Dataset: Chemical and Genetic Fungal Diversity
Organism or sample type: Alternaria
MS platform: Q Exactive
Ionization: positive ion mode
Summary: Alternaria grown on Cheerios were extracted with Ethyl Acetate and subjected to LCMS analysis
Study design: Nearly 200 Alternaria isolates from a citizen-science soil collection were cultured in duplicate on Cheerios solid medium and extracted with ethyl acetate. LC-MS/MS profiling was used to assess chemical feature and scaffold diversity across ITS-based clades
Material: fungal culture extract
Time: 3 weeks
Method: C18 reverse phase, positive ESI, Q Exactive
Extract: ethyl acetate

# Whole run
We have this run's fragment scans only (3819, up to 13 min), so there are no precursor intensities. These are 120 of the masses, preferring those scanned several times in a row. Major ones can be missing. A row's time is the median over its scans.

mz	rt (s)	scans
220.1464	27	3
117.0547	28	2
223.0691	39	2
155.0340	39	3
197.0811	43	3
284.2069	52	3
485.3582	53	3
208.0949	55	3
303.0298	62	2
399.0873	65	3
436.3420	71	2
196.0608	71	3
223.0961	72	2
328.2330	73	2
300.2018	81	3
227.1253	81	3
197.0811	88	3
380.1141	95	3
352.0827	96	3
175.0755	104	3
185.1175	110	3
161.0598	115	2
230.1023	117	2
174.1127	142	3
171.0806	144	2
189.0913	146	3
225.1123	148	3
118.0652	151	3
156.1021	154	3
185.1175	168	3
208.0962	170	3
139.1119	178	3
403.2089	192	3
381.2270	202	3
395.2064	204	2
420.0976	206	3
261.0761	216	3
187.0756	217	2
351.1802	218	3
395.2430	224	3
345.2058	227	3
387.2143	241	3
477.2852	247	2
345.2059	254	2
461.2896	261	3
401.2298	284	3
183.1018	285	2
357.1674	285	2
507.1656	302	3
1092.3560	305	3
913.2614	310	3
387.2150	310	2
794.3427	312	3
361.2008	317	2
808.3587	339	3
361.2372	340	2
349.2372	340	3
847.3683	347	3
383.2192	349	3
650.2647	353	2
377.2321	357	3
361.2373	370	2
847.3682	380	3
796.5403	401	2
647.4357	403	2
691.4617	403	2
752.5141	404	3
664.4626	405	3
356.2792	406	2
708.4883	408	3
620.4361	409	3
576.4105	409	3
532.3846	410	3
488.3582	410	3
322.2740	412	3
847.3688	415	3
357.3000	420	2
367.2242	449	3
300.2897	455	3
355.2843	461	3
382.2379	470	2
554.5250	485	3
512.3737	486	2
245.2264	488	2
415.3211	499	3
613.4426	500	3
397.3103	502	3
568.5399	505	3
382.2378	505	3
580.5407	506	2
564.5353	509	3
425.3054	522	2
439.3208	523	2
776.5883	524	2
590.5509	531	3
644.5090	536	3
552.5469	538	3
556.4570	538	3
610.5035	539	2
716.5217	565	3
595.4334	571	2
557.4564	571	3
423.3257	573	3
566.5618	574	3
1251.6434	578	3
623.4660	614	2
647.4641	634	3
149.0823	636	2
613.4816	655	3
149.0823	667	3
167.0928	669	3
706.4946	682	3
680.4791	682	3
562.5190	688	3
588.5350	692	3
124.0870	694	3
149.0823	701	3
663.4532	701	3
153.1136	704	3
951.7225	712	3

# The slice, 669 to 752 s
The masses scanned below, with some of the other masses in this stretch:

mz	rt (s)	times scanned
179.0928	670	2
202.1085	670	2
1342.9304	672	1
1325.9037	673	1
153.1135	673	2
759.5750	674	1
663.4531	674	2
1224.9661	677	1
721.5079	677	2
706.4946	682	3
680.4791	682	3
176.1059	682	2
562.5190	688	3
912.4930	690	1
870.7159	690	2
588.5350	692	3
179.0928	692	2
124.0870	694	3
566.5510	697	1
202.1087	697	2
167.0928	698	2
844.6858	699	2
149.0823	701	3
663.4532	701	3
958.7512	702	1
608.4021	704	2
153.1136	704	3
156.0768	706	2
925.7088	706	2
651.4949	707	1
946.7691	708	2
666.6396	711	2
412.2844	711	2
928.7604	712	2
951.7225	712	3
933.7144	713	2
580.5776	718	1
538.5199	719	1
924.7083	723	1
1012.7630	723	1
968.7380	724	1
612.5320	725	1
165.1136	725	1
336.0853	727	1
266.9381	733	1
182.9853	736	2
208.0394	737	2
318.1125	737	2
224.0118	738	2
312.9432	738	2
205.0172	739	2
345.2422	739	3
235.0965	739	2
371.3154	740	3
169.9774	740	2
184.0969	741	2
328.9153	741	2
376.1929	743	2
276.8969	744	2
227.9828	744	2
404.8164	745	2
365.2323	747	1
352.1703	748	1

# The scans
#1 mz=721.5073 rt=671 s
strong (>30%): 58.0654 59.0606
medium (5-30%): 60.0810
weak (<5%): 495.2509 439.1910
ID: Ion formula probably C44H70N2O4P+. Another ion of the same compound would help confirm this. Estimated probability 0.86.
Peaks:
- 58.0654 = C3H8N+
- 59.0606 = C2H7N2+
- 60.0810 = C3H10N+

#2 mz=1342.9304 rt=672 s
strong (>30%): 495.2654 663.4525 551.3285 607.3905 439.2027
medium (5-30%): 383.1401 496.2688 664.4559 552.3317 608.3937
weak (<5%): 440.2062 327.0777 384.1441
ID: Ion formula probably C84H130NO8P2+. Another ion of the same compound would help confirm this. Some main peaks are unassigned, so the spectrum may be mixed.

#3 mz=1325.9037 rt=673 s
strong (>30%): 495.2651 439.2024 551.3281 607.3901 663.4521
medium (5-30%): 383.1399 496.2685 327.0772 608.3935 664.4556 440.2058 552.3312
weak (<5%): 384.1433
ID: [2M+H]+ of C42H63O4P, probably Tris(2,4-di-tert-butylphenyl)phosphate, CC(C)(C)c1ccc(OP(=O)(Oc2ccc(C(C)(C)C)cc2C(C)(C)C)Oc2ccc(C(C)(C)C)cc2C(C)(C)C)c(C(C)(C)C)c1. Estimated probability 0.74. Likely class: Organic phosphoric acids and derivatives. Another ion of the same compound would help confirm this.
Peaks:
- 327.0772 = C18H16O4P+
- 383.1399 = C22H24O4P+

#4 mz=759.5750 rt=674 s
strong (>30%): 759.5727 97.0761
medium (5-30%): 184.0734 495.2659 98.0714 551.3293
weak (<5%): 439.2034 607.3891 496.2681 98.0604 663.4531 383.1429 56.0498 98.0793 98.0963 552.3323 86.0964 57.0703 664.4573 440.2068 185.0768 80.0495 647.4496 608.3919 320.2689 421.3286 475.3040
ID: By mass alone: 98.0714 C4H8N3+, 97.0761 C5H9N2+. Formula: undetermined. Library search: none.

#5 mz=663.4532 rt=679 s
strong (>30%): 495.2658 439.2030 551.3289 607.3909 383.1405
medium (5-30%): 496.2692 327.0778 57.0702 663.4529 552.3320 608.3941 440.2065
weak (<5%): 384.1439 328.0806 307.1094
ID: Comes out with scan 3, and the two masses fit one molecule, C42H63O4P, as [2M+H]+ there and [M+H]+ here. Level 2: Tris(2,4-di-tert-butylphenyl)phosphate | C42H63O4P | [M+H]+ | CC(C)(C)c1ccc(OP(=O)(Oc2ccc(C(C)(C)C)cc2C(C)(C)C)Oc2ccc(C(C)(C)C)cc2C(C)(C)C)c(C(C)(C)C)c1 Regioisomers cannot be ruled out by MS2. Belongs to Organic acids and derivatives / Organic phosphoric acids and derivatives.
Peaks:
- 327.0778 = C18H16O4P+
- 383.1405 = C22H24O4P+
- 439.2030 = C26H32O4P+
- 495.2658 = C30H40O4P+
- 551.3289 = C34H48O4P+
- 607.3909 = C38H56O4P+
- 663.4529 = precursor

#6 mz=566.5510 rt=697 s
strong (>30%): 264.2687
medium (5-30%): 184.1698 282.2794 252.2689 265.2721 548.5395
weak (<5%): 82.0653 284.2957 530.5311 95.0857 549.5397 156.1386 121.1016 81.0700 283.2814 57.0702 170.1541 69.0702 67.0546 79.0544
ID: Fragments are those of a ceramide. Mass fits Cer 18:1;O2/18:0, C36H71NO3, as [M+H]+.
Peaks:
- 184.1698 = C11H22NO+
- 252.2689 = C17H34N+
- 264.2687 = C18H34N+
- 282.2794 = C18H36NO+
- 548.5395 = C36H70NO2+

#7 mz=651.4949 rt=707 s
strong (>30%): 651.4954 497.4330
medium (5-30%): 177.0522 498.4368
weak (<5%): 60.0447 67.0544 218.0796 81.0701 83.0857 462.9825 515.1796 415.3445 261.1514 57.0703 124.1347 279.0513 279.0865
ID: The ion is C40H68NaO5+. Another ion of the same compound would help confirm this. Estimated probability 0.91.
Peaks:
- 177.0522 = C8H10NaO3+
- 497.4330 = C32H58NaO2+
- 651.4954 = precursor

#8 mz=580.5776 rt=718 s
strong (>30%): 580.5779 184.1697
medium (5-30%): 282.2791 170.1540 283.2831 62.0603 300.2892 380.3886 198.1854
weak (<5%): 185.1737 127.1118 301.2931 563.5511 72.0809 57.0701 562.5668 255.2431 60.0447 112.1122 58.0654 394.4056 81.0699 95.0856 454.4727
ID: Likely formula C36H73N3O2 ([M+H]+, ion C36H74N3O2+). Estimated probability 0.82. Likely class: Fatty Acyls.
Peaks:
- 62.0603 = C2H8NO+
- 127.1118 = C8H15O+
- 170.1540 = C10H20NO+
- 184.1697 = C11H22NO+
- 198.1854 = C12H24NO+
- 282.2791 = C18H36NO+
- 300.2892 = C18H38NO2+
- 380.3886 = C25H50NO+
- 563.5511 = C36H71N2O2+
- 580.5779 = precursor

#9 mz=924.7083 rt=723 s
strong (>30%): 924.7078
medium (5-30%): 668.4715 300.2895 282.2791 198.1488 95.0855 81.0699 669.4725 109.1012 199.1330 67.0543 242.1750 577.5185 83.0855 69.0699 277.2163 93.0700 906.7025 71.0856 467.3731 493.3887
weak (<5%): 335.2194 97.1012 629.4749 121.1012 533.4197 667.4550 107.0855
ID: By mass alone: 109.1012 C8H13+, 107.0855 C8H11+, 97.1012 C7H13+, 95.0855 C7H11+, 93.0700 C7H9+, 83.0855 C6H11+, 81.0699 C6H9+, 71.0856 C5H11+, 69.0699 C5H9+, 67.0543 C5H7+. Formula: undetermined. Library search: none.

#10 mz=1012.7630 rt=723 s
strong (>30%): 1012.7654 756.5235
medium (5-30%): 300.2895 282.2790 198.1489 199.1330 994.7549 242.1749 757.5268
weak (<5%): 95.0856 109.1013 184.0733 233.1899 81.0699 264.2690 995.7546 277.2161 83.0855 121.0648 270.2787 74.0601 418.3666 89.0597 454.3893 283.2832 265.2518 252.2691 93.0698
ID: Neutral losses: H2O to 994.7549. By mass alone: 121.0648 C8H9O+, 109.1013 C8H13+, 95.0856 C7H11+, 93.0698 C7H9+, 89.0597 C4H9O2+, 83.0855 C6H11+, 81.0699 C6H9+, 74.0601 C3H8NO+. Formula: undetermined. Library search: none.

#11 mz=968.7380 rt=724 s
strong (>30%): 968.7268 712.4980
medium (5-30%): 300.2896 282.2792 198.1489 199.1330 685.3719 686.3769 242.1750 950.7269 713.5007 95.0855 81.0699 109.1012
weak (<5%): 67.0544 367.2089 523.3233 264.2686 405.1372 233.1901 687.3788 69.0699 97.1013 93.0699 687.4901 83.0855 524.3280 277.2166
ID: Neutral losses: H2O to 950.7269. By mass alone: 109.1012 C8H13+, 97.1013 C7H13+, 95.0855 C7H11+, 93.0699 C7H9+, 83.0855 C6H11+, 81.0699 C6H9+, 69.0699 C5H9+, 67.0544 C5H7+. Formula: undetermined. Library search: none.

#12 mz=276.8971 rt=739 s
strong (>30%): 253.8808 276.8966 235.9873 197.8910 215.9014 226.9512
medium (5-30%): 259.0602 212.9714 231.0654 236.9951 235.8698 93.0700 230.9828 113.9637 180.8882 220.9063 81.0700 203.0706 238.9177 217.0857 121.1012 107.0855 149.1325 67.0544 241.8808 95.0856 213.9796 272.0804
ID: Likely inorganic or metal-containing ion. A better scan would help confirm this. Estimated probability 0.78.

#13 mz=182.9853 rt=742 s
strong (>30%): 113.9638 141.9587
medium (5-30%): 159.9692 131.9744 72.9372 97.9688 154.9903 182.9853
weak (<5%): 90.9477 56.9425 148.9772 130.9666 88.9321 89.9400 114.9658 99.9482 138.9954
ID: Likely inorganic or metal-containing ion. Estimated probability 0.80.

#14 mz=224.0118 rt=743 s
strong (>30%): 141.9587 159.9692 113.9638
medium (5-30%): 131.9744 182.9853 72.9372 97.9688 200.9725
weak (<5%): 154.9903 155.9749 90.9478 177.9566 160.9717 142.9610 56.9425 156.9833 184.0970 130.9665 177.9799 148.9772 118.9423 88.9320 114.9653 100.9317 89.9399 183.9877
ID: Likely inorganic or metal-containing ion. Estimated probability 0.80.

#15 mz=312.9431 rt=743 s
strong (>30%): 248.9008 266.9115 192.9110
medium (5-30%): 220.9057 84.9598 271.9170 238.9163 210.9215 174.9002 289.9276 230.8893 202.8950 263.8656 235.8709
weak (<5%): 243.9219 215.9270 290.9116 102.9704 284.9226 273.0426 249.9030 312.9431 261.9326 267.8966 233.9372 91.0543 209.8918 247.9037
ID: Likely inorganic or metal-containing ion. Estimated probability 0.80.

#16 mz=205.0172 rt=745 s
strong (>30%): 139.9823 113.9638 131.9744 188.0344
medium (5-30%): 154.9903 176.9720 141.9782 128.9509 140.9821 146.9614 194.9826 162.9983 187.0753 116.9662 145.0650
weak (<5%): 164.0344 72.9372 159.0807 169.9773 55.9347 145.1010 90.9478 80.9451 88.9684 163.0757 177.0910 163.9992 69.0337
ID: Likely inorganic or metal-containing ion. Estimated probability 0.80.

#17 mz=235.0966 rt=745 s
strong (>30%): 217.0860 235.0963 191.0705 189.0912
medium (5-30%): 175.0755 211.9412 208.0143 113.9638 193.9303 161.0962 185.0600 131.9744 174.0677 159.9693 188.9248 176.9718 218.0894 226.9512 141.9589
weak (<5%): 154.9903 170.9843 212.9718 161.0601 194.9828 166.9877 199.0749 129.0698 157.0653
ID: Likely formula C13H14O4 ([M+H]+, ion C13H15O4+). A better scan would help confirm this. Estimated probability 0.74.
Peaks:
- 161.0962 = C11H13O+
- 175.0755 = C11H11O2+
- 185.0600 = C12H9O2+
- 189.0912 = C12H13O2+
- 191.0705 = C11H11O3+
- 217.0860 = C13H13O3+
- 235.0963 = precursor

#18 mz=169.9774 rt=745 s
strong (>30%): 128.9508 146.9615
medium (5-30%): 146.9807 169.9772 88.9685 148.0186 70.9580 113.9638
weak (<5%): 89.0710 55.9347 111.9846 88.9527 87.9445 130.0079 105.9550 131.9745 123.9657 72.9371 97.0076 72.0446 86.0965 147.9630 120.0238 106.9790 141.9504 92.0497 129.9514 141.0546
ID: Likely inorganic or metal-containing ion. Estimated probability 0.80.

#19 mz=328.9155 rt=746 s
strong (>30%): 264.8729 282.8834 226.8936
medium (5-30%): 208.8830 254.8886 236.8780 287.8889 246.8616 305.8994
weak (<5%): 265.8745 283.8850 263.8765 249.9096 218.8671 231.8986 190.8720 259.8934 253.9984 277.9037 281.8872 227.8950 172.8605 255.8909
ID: Likely inorganic or metal-containing ion. Estimated probability 0.80.

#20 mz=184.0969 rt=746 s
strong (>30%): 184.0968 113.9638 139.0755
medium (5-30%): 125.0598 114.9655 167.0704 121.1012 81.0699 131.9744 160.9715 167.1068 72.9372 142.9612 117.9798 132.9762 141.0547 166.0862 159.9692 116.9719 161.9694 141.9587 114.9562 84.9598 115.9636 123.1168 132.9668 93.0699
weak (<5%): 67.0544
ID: Likely formula C9H13NO3 ([M+H]+, ion C9H14NO3+).

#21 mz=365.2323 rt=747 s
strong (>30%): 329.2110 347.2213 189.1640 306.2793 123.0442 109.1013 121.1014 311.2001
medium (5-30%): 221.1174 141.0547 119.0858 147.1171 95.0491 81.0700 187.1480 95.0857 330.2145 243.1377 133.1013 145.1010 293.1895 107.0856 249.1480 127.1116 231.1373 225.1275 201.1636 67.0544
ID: The ion is C21H33O5+. Estimated probability 1.00.
Peaks:
- 67.0544 = C5H7+
- 81.0700 = C6H9+
- 95.0491 = C6H7O+
- 95.0857 = C7H11+
- 107.0856 = C8H11+
- 109.1013 = C8H13+
- 119.0858 = C9H11+
- 123.0442 = C7H7O2+
- 127.1116 = C8H15O+
- 133.1013 = C10H13+
- 141.0547 = C7H9O3+
- 145.1010 = C11H13+
- 147.1171 = C11H15+
- 187.1480 = C14H19+
- 189.1640 = C14H21+
- 201.1636 = C15H21+
- 221.1174 = C13H17O3+
- 231.1373 = C15H19O2+
- 249.1480 = C15H21O3+
- 293.1895 = C21H25O+
- 311.2001 = C21H27O2+
- 329.2110 = C21H29O3+
- 347.2213 = C21H31O4+

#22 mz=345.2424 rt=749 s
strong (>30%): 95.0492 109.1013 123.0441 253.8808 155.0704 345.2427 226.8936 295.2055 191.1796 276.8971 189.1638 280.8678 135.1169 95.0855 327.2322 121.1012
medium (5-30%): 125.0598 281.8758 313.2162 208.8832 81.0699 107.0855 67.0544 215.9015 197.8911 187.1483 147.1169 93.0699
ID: The ion is C22H33O3+. Estimated probability 0.93. Likely class: Prenol lipids.
Peaks:
- 67.0544 = C5H7+
- 81.0699 = C6H9+
- 93.0699 = C7H9+
- 95.0492 = C6H7O+
- 95.0855 = C7H11+
- 107.0855 = C8H11+
- 109.1013 = C8H13+
- 123.0441 = C7H7O2+
- 125.0598 = C7H9O2+
- 135.1169 = C10H15+
- 147.1169 = C11H15+
- 155.0704 = C8H11O3+
- 187.1483 = C14H19+
- 189.1638 = C14H21+
- 191.1796 = C14H23+
- 295.2055 = C21H27O+
- 313.2162 = C21H29O2+
- 327.2322 = C22H31O2+
- 345.2427 = precursor

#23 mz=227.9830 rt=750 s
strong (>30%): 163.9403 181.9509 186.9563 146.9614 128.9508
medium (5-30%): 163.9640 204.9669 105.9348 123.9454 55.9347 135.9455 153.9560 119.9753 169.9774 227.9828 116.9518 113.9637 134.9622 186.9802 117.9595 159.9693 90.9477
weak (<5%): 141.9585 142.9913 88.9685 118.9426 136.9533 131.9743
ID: Likely inorganic or metal-containing ion. Estimated probability 0.80.

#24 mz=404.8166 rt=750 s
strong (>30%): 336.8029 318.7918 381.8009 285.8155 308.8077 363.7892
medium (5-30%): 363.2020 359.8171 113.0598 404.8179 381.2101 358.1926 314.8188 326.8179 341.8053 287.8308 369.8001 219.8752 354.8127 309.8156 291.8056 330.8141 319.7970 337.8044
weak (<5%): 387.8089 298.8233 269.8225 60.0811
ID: Likely inorganic or metal-containing ion. Estimated probability 0.80.

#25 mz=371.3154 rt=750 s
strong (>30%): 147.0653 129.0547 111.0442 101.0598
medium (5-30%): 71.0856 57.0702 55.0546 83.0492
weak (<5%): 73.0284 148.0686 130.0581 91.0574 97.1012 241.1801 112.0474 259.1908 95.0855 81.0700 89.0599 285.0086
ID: [M+H]+, C22H42O4, CCCCC(CC)COC(=O)CCCCC(=O)OCC(CC)CCCC, Di(2-ethylhexyl) adipate [level 2].
Peaks:
- 55.0546 = C4H7+
- 57.0702 = C4H9+ (*CCCC)
- 71.0856 = C5H11+
- 101.0598 = C5H9O2+
- 111.0442 = C6H7O2+
- 129.0547 = C6H9O3+
- 147.0653 = C6H11O4+
- 241.1801 = C14H25O3+ (*C(=O)CCCCC(=O)OCC(CC)CCCC)
- 259.1908 = C14H27O4+ (*OC(=O)CCCCC(=O)OCC(CC)CCCC)

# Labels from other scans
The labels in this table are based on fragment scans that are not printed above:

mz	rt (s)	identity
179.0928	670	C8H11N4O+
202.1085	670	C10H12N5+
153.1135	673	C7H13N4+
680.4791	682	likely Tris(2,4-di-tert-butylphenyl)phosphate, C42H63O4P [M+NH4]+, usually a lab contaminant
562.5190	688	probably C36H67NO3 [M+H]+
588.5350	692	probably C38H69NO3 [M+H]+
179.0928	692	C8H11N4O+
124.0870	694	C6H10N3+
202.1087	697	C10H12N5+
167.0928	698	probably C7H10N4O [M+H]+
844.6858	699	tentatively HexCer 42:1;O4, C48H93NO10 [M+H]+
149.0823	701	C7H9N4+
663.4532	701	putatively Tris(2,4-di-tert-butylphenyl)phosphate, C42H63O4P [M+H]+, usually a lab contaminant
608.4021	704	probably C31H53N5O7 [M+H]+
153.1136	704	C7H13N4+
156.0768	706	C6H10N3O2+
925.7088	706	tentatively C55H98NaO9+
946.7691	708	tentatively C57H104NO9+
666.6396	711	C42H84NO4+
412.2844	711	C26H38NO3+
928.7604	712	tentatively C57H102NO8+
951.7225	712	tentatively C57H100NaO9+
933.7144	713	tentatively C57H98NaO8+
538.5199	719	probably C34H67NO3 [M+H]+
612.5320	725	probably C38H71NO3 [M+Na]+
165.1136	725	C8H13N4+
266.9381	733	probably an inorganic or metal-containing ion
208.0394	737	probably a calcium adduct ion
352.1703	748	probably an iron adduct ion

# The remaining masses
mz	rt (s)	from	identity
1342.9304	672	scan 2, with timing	probably [2M+NH4]+ of the molecule that gives 663.4531 (putatively Tris(2,4-di-tert-butylphenyl)phosphate), usually a lab contaminant
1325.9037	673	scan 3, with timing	probably [2M+H]+ of the molecule that gives 663.4531 (putatively Tris(2,4-di-tert-butylphenyl)phosphate), usually a lab contaminant
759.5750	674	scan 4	unlabelled
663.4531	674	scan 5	putatively Tris(2,4-di-tert-butylphenyl)phosphate, C42H63O4P [M+H]+, usually a lab contaminant
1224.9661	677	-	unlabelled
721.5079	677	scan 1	tentatively C44H70N2O4P+
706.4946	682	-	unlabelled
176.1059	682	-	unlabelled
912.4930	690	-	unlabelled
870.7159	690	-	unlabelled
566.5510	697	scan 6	Cer 18:1;O2/18:0, C36H71NO3 [M+H]+
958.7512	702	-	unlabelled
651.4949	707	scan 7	probably C40H68NaO5+
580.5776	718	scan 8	probably C36H73N3O2 [M+H]+
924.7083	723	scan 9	unlabelled
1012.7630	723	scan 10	unlabelled
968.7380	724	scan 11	unlabelled
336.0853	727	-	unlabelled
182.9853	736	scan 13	probably an inorganic or metal-containing ion
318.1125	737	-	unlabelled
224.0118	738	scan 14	probably an inorganic or metal-containing ion
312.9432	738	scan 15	probably an inorganic or metal-containing ion
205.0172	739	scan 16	probably an inorganic or metal-containing ion
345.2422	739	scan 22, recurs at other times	C22H33O3+ (perhaps background, or a peak's tail)
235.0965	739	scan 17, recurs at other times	probably C13H14O4 [M+H]+ (perhaps background, or a peak's tail)
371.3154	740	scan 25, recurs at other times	putatively Di(2-ethylhexyl) adipate, C22H42O4 [M+H]+, usually a lab contaminant (perhaps background, or a peak's tail)
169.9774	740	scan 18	probably an inorganic or metal-containing ion
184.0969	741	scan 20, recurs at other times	probably C9H13NO3 [M+H]+ (perhaps background, or a peak's tail)
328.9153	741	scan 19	probably an inorganic or metal-containing ion
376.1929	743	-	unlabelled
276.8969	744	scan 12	probably an inorganic or metal-containing ion
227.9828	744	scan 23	probably an inorganic or metal-containing ion
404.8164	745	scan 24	probably an inorganic or metal-containing ion
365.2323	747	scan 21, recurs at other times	C21H33O5+ (perhaps background, or a peak's tail)

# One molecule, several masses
- At 674 s, 3 masses probably come from one molecule, putatively Tris(2,4-di-tert-butylphenyl)phosphate (C42H63O4P), usually a lab contaminant: 663.4531 [M+H]+, 1325.9037 [2M+H]+ and 1342.9304 [2M+NH4]+.